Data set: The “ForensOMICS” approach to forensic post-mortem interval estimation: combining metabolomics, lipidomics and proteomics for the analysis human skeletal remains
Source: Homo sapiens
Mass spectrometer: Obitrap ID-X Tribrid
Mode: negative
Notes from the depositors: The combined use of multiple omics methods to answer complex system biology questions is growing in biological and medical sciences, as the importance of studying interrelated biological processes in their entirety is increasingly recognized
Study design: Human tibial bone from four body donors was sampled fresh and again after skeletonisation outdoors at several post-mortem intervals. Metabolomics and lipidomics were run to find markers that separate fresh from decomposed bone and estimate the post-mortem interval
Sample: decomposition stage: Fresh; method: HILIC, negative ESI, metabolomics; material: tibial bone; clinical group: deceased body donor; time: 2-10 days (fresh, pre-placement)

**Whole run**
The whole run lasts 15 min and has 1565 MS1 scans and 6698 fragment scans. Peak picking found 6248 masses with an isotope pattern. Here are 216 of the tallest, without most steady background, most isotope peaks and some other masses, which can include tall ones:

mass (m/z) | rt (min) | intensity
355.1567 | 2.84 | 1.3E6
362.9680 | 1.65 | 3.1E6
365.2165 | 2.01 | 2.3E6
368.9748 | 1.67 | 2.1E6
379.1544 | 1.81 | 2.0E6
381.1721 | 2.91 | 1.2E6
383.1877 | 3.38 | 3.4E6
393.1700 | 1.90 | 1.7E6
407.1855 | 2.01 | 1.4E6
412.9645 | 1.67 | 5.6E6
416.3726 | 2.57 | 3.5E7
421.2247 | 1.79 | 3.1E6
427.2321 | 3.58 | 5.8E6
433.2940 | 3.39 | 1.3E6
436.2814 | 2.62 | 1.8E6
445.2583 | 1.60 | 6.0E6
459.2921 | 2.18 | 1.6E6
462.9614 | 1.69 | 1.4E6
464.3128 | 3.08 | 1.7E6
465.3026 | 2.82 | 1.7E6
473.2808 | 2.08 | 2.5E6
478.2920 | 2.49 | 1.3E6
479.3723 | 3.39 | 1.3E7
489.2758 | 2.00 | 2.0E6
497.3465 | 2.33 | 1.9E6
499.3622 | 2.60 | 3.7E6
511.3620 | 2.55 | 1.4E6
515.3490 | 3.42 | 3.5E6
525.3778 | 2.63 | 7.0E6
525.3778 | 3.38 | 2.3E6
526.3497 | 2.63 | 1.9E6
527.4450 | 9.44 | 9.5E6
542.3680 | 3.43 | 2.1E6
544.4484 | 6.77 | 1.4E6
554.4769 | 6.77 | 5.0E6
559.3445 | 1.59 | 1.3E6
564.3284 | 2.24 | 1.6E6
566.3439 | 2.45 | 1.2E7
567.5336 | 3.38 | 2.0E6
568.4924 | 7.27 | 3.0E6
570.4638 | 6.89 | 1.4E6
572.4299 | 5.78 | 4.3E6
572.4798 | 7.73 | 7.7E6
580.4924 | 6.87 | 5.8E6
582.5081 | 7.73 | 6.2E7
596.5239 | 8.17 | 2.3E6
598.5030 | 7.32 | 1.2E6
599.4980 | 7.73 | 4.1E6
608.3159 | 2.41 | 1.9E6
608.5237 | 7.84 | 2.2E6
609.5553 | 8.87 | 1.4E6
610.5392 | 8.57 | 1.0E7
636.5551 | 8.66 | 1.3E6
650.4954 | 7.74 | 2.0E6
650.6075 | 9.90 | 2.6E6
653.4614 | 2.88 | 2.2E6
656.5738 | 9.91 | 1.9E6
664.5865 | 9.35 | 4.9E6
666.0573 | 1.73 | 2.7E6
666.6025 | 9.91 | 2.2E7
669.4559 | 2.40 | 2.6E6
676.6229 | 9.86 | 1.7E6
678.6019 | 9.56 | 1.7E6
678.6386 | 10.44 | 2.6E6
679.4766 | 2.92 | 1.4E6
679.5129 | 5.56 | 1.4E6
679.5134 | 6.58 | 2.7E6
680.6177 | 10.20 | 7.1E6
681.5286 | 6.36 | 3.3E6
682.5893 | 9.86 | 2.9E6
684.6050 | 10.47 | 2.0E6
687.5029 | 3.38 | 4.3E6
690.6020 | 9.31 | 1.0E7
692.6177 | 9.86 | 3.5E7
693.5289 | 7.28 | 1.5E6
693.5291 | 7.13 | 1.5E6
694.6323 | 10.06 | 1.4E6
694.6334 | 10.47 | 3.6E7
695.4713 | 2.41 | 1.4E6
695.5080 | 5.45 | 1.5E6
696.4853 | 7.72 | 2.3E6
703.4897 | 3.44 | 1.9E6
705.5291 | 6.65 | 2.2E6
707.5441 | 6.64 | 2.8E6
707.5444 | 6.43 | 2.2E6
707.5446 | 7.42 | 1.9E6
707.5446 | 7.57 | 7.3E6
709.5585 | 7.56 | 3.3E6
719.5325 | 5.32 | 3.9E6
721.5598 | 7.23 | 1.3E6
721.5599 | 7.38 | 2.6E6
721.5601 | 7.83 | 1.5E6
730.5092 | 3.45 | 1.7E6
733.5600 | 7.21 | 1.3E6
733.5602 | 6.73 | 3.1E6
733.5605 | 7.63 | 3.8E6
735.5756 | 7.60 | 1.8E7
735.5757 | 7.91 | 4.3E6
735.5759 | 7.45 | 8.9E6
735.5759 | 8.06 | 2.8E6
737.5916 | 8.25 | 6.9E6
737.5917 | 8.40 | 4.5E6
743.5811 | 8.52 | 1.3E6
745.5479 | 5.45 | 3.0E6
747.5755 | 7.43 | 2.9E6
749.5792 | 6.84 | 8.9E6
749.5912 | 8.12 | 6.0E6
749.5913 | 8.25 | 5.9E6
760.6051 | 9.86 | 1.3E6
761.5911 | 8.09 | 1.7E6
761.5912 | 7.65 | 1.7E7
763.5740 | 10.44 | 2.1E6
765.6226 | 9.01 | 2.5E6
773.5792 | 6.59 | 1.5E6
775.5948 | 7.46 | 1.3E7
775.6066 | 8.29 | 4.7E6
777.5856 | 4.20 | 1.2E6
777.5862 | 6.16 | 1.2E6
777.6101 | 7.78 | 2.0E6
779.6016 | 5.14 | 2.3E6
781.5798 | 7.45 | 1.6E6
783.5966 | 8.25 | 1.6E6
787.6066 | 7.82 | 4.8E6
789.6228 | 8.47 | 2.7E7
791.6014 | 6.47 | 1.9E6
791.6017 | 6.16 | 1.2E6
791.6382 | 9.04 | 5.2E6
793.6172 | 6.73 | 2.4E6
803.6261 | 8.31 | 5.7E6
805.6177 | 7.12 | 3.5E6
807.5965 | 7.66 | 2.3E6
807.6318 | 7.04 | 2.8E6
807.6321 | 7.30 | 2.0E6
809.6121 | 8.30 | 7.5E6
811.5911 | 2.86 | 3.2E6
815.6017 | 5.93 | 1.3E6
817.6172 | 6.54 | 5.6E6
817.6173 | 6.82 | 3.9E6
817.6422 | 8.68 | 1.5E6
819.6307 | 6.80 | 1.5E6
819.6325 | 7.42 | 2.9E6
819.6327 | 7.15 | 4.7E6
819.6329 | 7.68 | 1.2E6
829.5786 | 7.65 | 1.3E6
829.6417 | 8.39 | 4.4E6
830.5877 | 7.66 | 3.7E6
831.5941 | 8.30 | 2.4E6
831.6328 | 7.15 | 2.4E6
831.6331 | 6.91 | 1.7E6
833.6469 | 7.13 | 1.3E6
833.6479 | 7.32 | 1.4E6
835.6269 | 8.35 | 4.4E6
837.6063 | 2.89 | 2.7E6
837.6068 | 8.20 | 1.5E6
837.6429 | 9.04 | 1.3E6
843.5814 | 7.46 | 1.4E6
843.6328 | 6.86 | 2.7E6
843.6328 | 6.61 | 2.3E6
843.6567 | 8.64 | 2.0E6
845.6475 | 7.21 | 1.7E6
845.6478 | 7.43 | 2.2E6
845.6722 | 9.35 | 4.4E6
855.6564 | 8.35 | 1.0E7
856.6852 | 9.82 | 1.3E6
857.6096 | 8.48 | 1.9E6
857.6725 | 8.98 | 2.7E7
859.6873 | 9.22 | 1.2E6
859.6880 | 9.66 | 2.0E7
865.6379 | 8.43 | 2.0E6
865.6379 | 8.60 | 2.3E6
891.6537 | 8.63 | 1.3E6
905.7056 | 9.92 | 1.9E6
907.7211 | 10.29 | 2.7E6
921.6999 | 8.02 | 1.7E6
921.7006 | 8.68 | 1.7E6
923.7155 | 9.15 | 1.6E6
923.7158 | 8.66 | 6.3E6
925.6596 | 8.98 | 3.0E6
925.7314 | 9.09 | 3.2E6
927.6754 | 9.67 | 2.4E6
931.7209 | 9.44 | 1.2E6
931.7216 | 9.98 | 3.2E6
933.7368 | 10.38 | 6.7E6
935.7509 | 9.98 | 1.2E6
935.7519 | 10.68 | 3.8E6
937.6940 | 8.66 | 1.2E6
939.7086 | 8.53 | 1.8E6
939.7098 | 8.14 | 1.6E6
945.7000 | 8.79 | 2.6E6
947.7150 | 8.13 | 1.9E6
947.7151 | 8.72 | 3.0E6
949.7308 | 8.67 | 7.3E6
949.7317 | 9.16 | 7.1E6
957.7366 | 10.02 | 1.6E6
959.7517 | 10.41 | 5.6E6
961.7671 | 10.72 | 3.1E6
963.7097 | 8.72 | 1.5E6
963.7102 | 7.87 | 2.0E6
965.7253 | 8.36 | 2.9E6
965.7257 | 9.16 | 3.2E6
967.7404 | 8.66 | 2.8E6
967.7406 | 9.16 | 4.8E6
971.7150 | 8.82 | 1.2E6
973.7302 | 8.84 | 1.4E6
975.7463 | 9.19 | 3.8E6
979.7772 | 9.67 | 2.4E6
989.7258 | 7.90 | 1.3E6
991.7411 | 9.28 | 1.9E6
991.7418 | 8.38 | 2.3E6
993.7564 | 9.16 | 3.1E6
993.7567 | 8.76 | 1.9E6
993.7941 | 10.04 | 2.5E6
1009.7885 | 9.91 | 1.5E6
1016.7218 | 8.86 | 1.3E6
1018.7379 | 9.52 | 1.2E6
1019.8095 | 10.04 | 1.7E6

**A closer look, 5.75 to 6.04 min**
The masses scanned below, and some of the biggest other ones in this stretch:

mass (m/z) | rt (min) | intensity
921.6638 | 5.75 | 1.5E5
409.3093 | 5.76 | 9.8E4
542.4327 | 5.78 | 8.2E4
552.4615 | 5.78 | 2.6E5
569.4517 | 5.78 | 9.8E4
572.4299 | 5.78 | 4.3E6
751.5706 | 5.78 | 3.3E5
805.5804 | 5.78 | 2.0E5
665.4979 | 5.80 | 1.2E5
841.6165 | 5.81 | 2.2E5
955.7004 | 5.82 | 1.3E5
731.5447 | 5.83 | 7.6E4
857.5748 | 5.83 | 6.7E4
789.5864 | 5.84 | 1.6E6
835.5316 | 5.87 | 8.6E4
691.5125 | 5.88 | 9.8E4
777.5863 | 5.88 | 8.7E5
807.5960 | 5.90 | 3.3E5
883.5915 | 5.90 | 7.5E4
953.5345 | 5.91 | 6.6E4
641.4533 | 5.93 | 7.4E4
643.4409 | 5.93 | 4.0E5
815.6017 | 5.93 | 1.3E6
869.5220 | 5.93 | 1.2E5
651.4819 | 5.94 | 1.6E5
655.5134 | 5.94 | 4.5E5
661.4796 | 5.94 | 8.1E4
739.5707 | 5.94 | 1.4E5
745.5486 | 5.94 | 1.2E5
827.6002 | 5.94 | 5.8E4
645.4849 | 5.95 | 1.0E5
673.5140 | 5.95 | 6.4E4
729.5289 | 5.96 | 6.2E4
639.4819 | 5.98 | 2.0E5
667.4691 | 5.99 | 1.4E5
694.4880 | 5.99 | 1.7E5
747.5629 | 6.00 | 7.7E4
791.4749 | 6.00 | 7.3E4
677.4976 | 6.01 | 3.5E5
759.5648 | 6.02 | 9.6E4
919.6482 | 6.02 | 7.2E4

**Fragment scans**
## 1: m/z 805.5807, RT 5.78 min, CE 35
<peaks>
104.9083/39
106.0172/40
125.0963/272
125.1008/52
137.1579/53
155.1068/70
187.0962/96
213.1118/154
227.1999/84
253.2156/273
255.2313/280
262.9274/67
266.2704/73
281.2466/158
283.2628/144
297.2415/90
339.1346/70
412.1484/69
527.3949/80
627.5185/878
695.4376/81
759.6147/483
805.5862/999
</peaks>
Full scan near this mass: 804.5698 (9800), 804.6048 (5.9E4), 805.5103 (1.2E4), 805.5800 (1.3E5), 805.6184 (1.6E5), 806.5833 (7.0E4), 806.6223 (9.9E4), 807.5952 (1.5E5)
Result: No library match. Formula: undetermined. The spectrum may be mixed.

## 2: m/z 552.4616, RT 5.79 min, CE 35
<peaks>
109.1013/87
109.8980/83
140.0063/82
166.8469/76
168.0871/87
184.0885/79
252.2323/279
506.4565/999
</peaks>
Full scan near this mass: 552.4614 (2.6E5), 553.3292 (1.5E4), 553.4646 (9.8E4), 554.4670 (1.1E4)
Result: The ion is C33H62NO5-. Confidence 0.99.
Peak formulas, by exact mass: 109.1013: C8H13-; 168.0871: C5H14NO5-; 252.2323: C16H30NO-; 506.4565: C32H60NO3-

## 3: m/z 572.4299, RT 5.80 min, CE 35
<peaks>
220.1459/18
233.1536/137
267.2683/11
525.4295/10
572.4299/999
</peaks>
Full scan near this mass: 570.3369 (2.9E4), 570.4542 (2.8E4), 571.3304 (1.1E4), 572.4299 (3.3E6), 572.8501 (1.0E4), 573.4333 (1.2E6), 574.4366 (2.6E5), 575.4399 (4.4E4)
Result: Best ion formula, uncertain: C35H58NO5-. Confidence 0.52.
Peak formulas, by exact mass: 220.1459: C14H20O2-•; 233.1536: C15H21O2-; 267.2683: C18H35O-; 572.4299: precursor

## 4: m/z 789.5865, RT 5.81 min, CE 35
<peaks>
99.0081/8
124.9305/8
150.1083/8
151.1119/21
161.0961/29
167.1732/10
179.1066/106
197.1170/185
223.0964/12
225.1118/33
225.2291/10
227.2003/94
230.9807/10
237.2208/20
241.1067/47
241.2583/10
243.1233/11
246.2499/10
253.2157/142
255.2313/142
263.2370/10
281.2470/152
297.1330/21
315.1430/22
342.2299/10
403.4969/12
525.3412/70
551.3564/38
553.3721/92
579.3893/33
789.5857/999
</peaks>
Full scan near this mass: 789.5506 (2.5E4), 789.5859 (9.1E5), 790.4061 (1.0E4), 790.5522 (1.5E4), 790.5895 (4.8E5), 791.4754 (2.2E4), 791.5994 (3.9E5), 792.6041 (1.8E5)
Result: Best ion formula, uncertain: C47H81O9-.
Peak formulas, by exact mass: 99.0081: C4H3O3-; 151.1119: C10H15O-; 161.0961: C11H13O-; 179.1066: C11H15O2-; 197.1170: C11H17O3-; 223.0964: C12H15O4-; 225.1118: C12H17O4-; 227.2003: C14H27O2-; 237.2208: C16H29O-; 241.1067: C12H17O5-; 243.1233: C12H19O5-; 253.2157: C16H29O2-; 255.2313: C16H31O2-; 263.2370: C18H31O-; 281.2470: C18H33O2-; 297.1330: C15H21O6-; 315.1430: C15H23O7-; 525.3412: C29H49O8-; 551.3564: C31H51O8-; 553.3721: C31H53O8-; 789.5857: precursor

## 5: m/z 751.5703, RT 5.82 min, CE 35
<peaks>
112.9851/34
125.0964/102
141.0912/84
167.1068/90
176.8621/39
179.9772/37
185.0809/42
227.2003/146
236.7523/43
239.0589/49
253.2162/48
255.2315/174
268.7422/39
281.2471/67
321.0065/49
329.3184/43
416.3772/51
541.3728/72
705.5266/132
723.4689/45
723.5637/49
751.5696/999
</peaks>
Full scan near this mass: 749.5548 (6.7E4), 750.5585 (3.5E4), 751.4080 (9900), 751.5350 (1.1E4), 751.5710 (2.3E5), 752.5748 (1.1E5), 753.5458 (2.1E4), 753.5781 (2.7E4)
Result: Best ion formula, uncertain: C44H79O9-. Confidence 0.65.
Peak formulas, by exact mass: 125.0964: C8H13O-; 141.0912: C8H13O2-; 167.1068: C10H15O2-; 185.0809: C9H13O4-; 227.2003: C14H27O2-; 253.2162: C16H29O2-; 255.2315: C16H31O2-; 281.2471: C18H33O2-; 541.3728: C30H53O8-; 705.5266: C42H73O8-; 751.5696: precursor

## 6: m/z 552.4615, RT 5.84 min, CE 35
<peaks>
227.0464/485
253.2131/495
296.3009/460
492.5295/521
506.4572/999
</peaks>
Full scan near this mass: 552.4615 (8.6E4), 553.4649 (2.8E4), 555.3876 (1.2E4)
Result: The ion is C33H62NO5-. Much of the strong signal is not assigned to this ion.

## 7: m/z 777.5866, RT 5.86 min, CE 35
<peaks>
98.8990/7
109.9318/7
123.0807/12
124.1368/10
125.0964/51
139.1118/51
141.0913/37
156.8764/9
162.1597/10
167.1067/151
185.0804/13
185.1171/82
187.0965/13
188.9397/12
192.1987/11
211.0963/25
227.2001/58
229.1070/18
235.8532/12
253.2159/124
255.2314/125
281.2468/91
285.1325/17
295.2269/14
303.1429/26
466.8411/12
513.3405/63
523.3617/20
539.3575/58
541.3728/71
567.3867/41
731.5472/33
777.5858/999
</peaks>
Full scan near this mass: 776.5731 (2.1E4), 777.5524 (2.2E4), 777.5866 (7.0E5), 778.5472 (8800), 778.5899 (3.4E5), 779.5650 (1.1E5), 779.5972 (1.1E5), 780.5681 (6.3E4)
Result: Best ion formula, uncertain: C46H81O9-.
Peak formulas, by exact mass: 123.0807: C8H11O-; 125.0964: C8H13O-; 139.1118: C9H15O-; 141.0913: C8H13O2-; 167.1067: C10H15O2-; 185.0804: C9H13O4-; 185.1171: C10H17O3-; 187.0965: C9H15O4-; 211.0963: C11H15O4-; 227.2001: C14H27O2-; 229.1070: C11H17O5-; 253.2159: C16H29O2-; 255.2314: C16H31O2-; 281.2468: C18H33O2-; 285.1325: C14H21O6-; 295.2269: C18H31O3-; 303.1429: C14H23O7-; 513.3405: C28H49O8-; 523.3617: C30H51O7-; 539.3575: C30H51O8-; 541.3728: C30H53O8-; 567.3867: C32H55O8-; 777.5858: precursor

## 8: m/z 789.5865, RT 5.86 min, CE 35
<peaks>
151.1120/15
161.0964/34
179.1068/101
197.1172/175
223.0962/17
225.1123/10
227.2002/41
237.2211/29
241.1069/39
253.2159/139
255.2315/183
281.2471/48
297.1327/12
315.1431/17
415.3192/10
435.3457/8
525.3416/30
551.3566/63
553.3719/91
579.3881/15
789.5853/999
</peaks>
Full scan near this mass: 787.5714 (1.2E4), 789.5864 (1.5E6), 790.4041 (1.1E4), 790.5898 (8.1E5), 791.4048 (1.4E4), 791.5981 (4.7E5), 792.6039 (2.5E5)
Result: Best ion formula, uncertain: C47H81O9-.
Peak formulas, by exact mass: 151.1120: C10H15O-; 161.0964: C11H13O-; 179.1068: C11H15O2-; 197.1172: C11H17O3-; 223.0962: C12H15O4-; 225.1123: C12H17O4-; 227.2002: C14H27O2-; 237.2211: C16H29O-; 241.1069: C12H17O5-; 253.2159: C16H29O2-; 255.2315: C16H31O2-; 281.2471: C18H33O2-; 297.1327: C15H21O6-; 315.1431: C15H23O7-; 415.3192: C27H43O3-; 435.3457: C27H47O4-; 525.3416: C29H49O8-; 551.3566: C31H51O8-; 553.3719: C31H53O8-; 579.3881: C33H55O8-; 789.5853: precursor

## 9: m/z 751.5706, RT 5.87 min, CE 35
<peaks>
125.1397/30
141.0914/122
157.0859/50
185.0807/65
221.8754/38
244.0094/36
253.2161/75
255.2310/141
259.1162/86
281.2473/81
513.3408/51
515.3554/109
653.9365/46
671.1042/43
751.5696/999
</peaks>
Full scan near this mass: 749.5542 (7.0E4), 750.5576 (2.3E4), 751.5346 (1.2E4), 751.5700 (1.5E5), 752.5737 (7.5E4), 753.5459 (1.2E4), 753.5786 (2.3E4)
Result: Best ion formula, uncertain: C44H79O9-. Confidence 0.78.
Peak formulas, by exact mass: 141.0914: C8H13O2-; 157.0859: C8H13O3-; 185.0807: C9H13O4-; 253.2161: C16H29O2-; 255.2310: C16H31O2-; 281.2473: C18H33O2-; 513.3408: C28H49O8-; 515.3554: C28H51O8-; 751.5696: precursor

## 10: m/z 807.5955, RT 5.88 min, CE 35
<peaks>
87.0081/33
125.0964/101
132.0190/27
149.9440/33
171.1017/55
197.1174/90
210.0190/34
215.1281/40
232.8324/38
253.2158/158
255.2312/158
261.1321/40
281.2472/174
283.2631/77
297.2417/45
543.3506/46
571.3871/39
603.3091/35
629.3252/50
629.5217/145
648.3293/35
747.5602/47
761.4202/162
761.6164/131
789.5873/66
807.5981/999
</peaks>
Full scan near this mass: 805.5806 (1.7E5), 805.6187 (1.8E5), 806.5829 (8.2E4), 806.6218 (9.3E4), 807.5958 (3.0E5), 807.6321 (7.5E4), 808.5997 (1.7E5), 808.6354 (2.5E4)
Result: Best ion formula, uncertain: C47H83O10-. Confidence 0.54.
Peak formulas, by exact mass: 87.0081: C3H3O3-; 125.0964: C8H13O-; 171.1017: C9H15O3-; 197.1174: C11H17O3-; 215.1281: C11H19O4-; 253.2158: C16H29O2-; 255.2312: C16H31O2-; 261.1321: C12H21O6-; 281.2472: C18H33O2-; 283.2631: C18H35O2-; 297.2417: C18H33O3-; 543.3506: C29H51O9-; 807.5981: precursor

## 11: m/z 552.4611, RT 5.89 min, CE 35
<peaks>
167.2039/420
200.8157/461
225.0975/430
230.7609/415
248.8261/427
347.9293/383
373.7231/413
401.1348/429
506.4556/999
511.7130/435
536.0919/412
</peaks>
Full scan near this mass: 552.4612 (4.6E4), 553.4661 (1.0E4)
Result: Best ion formula, uncertain: C33H62NO5-. Much of the strong signal is not assigned to this ion.

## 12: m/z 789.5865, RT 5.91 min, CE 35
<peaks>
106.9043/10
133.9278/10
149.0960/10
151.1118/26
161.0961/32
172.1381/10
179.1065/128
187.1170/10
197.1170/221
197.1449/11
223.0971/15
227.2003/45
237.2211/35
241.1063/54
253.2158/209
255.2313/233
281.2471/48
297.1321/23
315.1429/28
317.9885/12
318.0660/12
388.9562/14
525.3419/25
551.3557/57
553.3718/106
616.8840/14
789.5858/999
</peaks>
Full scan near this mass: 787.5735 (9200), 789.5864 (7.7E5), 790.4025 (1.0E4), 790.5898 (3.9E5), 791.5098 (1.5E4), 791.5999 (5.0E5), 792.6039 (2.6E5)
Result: Best ion formula, uncertain: C47H81O9-.
Peak formulas, by exact mass: 149.0960: C10H13O-; 151.1118: C10H15O-; 161.0961: C11H13O-; 179.1065: C11H15O2-; 197.1170: C11H17O3-; 223.0971: C12H15O4-; 227.2003: C14H27O2-; 237.2211: C16H29O-; 241.1063: C12H17O5-; 253.2158: C16H29O2-; 255.2313: C16H31O2-; 281.2471: C18H33O2-; 297.1321: C15H21O6-; 315.1429: C15H23O7-; 525.3419: C29H49O8-; 551.3557: C31H51O8-; 553.3718: C31H53O8-; 789.5858: precursor

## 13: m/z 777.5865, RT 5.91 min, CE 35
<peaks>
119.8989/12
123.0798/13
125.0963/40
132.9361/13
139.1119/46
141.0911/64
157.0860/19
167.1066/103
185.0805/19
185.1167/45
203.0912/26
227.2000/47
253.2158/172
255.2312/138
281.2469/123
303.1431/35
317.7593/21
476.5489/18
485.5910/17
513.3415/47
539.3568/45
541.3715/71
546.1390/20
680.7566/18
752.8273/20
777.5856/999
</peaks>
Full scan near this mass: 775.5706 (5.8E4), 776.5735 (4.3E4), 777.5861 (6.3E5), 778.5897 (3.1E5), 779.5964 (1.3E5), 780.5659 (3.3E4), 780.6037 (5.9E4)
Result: Best ion formula, uncertain: C46H81O9-.
Peak formulas, by exact mass: 125.0963: C8H13O-; 139.1119: C9H15O-; 141.0911: C8H13O2-; 157.0860: C8H13O3-; 167.1066: C10H15O2-; 185.0805: C9H13O4-; 185.1167: C10H17O3-; 203.0912: C9H15O5-; 227.2000: C14H27O2-; 253.2158: C16H29O2-; 255.2312: C16H31O2-; 281.2469: C18H33O2-; 303.1431: C14H23O7-; 513.3415: C28H49O8-; 539.3568: C30H51O8-; 541.3715: C30H53O8-; 777.5856: precursor

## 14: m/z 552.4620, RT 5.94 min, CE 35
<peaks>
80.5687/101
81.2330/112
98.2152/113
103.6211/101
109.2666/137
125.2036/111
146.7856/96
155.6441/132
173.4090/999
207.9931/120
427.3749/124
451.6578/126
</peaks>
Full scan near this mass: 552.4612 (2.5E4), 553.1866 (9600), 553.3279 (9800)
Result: Best ion formula, uncertain: C33H62NO5-. This scan alone may not settle the call. Much of the strong signal is not assigned to this ion.

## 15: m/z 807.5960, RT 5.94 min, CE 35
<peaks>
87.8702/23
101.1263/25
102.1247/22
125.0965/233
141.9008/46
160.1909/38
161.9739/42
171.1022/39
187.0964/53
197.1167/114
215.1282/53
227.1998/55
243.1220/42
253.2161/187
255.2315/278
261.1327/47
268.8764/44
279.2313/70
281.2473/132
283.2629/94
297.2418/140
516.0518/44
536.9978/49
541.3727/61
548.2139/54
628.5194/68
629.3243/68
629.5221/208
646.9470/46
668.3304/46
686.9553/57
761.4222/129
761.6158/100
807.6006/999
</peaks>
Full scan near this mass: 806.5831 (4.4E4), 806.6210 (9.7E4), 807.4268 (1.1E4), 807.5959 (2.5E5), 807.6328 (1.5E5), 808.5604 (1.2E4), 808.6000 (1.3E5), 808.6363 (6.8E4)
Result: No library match. Formula: undetermined.

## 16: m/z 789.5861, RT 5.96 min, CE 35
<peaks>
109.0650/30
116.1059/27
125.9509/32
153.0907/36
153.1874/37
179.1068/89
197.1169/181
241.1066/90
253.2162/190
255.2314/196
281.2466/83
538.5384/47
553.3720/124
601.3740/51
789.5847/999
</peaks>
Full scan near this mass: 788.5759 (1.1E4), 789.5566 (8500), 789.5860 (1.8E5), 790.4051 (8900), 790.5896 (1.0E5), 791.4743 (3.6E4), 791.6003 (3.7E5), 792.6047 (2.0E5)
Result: Best ion formula, uncertain: C47H81O9-.
Peak formulas, by exact mass: 109.0650: C7H9O-; 153.0907: C9H13O2-; 179.1068: C11H15O2-; 197.1169: C11H17O3-; 241.1066: C12H17O5-; 253.2162: C16H29O2-; 255.2314: C16H31O2-; 281.2466: C18H33O2-; 553.3720: C31H53O8-; 789.5847: precursor

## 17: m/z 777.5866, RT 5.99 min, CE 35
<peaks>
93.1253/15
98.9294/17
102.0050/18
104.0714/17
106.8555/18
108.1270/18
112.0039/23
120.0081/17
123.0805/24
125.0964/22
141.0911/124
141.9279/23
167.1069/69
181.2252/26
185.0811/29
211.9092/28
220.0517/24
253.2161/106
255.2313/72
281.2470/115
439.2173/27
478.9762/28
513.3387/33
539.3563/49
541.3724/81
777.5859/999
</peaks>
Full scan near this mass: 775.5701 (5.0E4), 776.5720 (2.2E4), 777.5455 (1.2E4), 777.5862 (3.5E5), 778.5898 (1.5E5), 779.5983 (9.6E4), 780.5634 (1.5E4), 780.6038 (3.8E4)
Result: Best ion formula, uncertain: C46H81O9-.
Peak formulas, by exact mass: 123.0805: C8H11O-; 125.0964: C8H13O-; 141.0911: C8H13O2-; 167.1069: C10H15O2-; 185.0811: C9H13O4-; 220.0517: C15H8O2-•; 253.2161: C16H29O2-; 255.2313: C16H31O2-; 281.2470: C18H33O2-; 539.3563: C30H51O8-; 541.3724: C30H53O8-; 777.5859: precursor

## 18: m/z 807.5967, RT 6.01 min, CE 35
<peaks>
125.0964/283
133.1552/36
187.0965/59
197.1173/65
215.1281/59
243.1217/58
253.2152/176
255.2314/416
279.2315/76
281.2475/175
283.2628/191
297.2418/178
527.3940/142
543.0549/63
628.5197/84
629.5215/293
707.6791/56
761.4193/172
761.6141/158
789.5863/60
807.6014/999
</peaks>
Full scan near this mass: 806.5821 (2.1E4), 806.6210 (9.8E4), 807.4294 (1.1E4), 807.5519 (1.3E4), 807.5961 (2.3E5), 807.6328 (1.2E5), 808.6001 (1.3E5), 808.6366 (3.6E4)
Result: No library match. Formula: undetermined. Precursor loses H2O to 789.5863.

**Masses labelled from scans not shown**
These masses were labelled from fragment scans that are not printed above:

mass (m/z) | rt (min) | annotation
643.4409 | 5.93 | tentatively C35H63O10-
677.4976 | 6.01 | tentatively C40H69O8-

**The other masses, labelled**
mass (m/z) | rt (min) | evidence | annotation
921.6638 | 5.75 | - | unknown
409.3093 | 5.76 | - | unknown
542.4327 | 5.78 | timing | probably [M+Cl]- of the molecule that gives 552.4615 (C32H61NO3)
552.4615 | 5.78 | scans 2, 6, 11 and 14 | C33H62NO5-, which with 542.4327 and 569.4517 fits [M+HCOO]- of C32H61NO3
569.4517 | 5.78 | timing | probably [M+NO3]- of the molecule that gives 552.4615 (C32H61NO3)
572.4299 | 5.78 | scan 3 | tentatively C35H58NO5-
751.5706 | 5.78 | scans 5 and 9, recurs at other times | tentatively C44H79O9- (perhaps background, or a peak's tail)
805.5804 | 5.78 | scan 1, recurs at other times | unknown (perhaps background, or a peak's tail)
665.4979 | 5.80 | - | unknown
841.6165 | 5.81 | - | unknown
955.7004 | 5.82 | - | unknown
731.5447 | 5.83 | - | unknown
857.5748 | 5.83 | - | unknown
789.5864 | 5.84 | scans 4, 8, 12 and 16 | tentatively C47H81O9-
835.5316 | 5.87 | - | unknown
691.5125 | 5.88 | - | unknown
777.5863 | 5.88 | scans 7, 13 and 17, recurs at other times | tentatively C46H81O9- (perhaps background, or a peak's tail)
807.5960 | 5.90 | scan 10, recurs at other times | tentatively C47H83O10- (perhaps background, or a peak's tail)
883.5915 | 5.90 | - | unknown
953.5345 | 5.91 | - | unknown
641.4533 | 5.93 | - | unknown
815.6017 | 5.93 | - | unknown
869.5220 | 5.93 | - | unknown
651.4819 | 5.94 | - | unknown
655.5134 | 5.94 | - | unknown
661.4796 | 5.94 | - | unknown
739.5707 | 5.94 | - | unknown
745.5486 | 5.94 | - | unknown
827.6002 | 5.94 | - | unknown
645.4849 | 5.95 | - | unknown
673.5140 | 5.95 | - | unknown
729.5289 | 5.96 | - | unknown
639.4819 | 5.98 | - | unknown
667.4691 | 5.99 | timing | probably [M+Cl]- of the molecule that gives 677.4976 (tentatively C39H68O6)
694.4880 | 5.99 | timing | probably [M+NO3]- of the molecule that gives 677.4976 (tentatively C39H68O6)
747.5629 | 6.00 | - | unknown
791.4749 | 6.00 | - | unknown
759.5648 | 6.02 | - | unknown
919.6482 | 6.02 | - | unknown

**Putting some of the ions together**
- At 5.78 min, 3 masses probably come from one molecule, C32H61NO3: 552.4615 [M+HCOO]-, 542.4327 [M+Cl]- and 569.4517 [M+NO3]-.
- At 6.01 min, 3 masses probably come from one molecule, C39H68O6: 677.4976 [M+HCOO]-, 667.4691 [M+Cl]- and 694.4880 [M+NO3]-.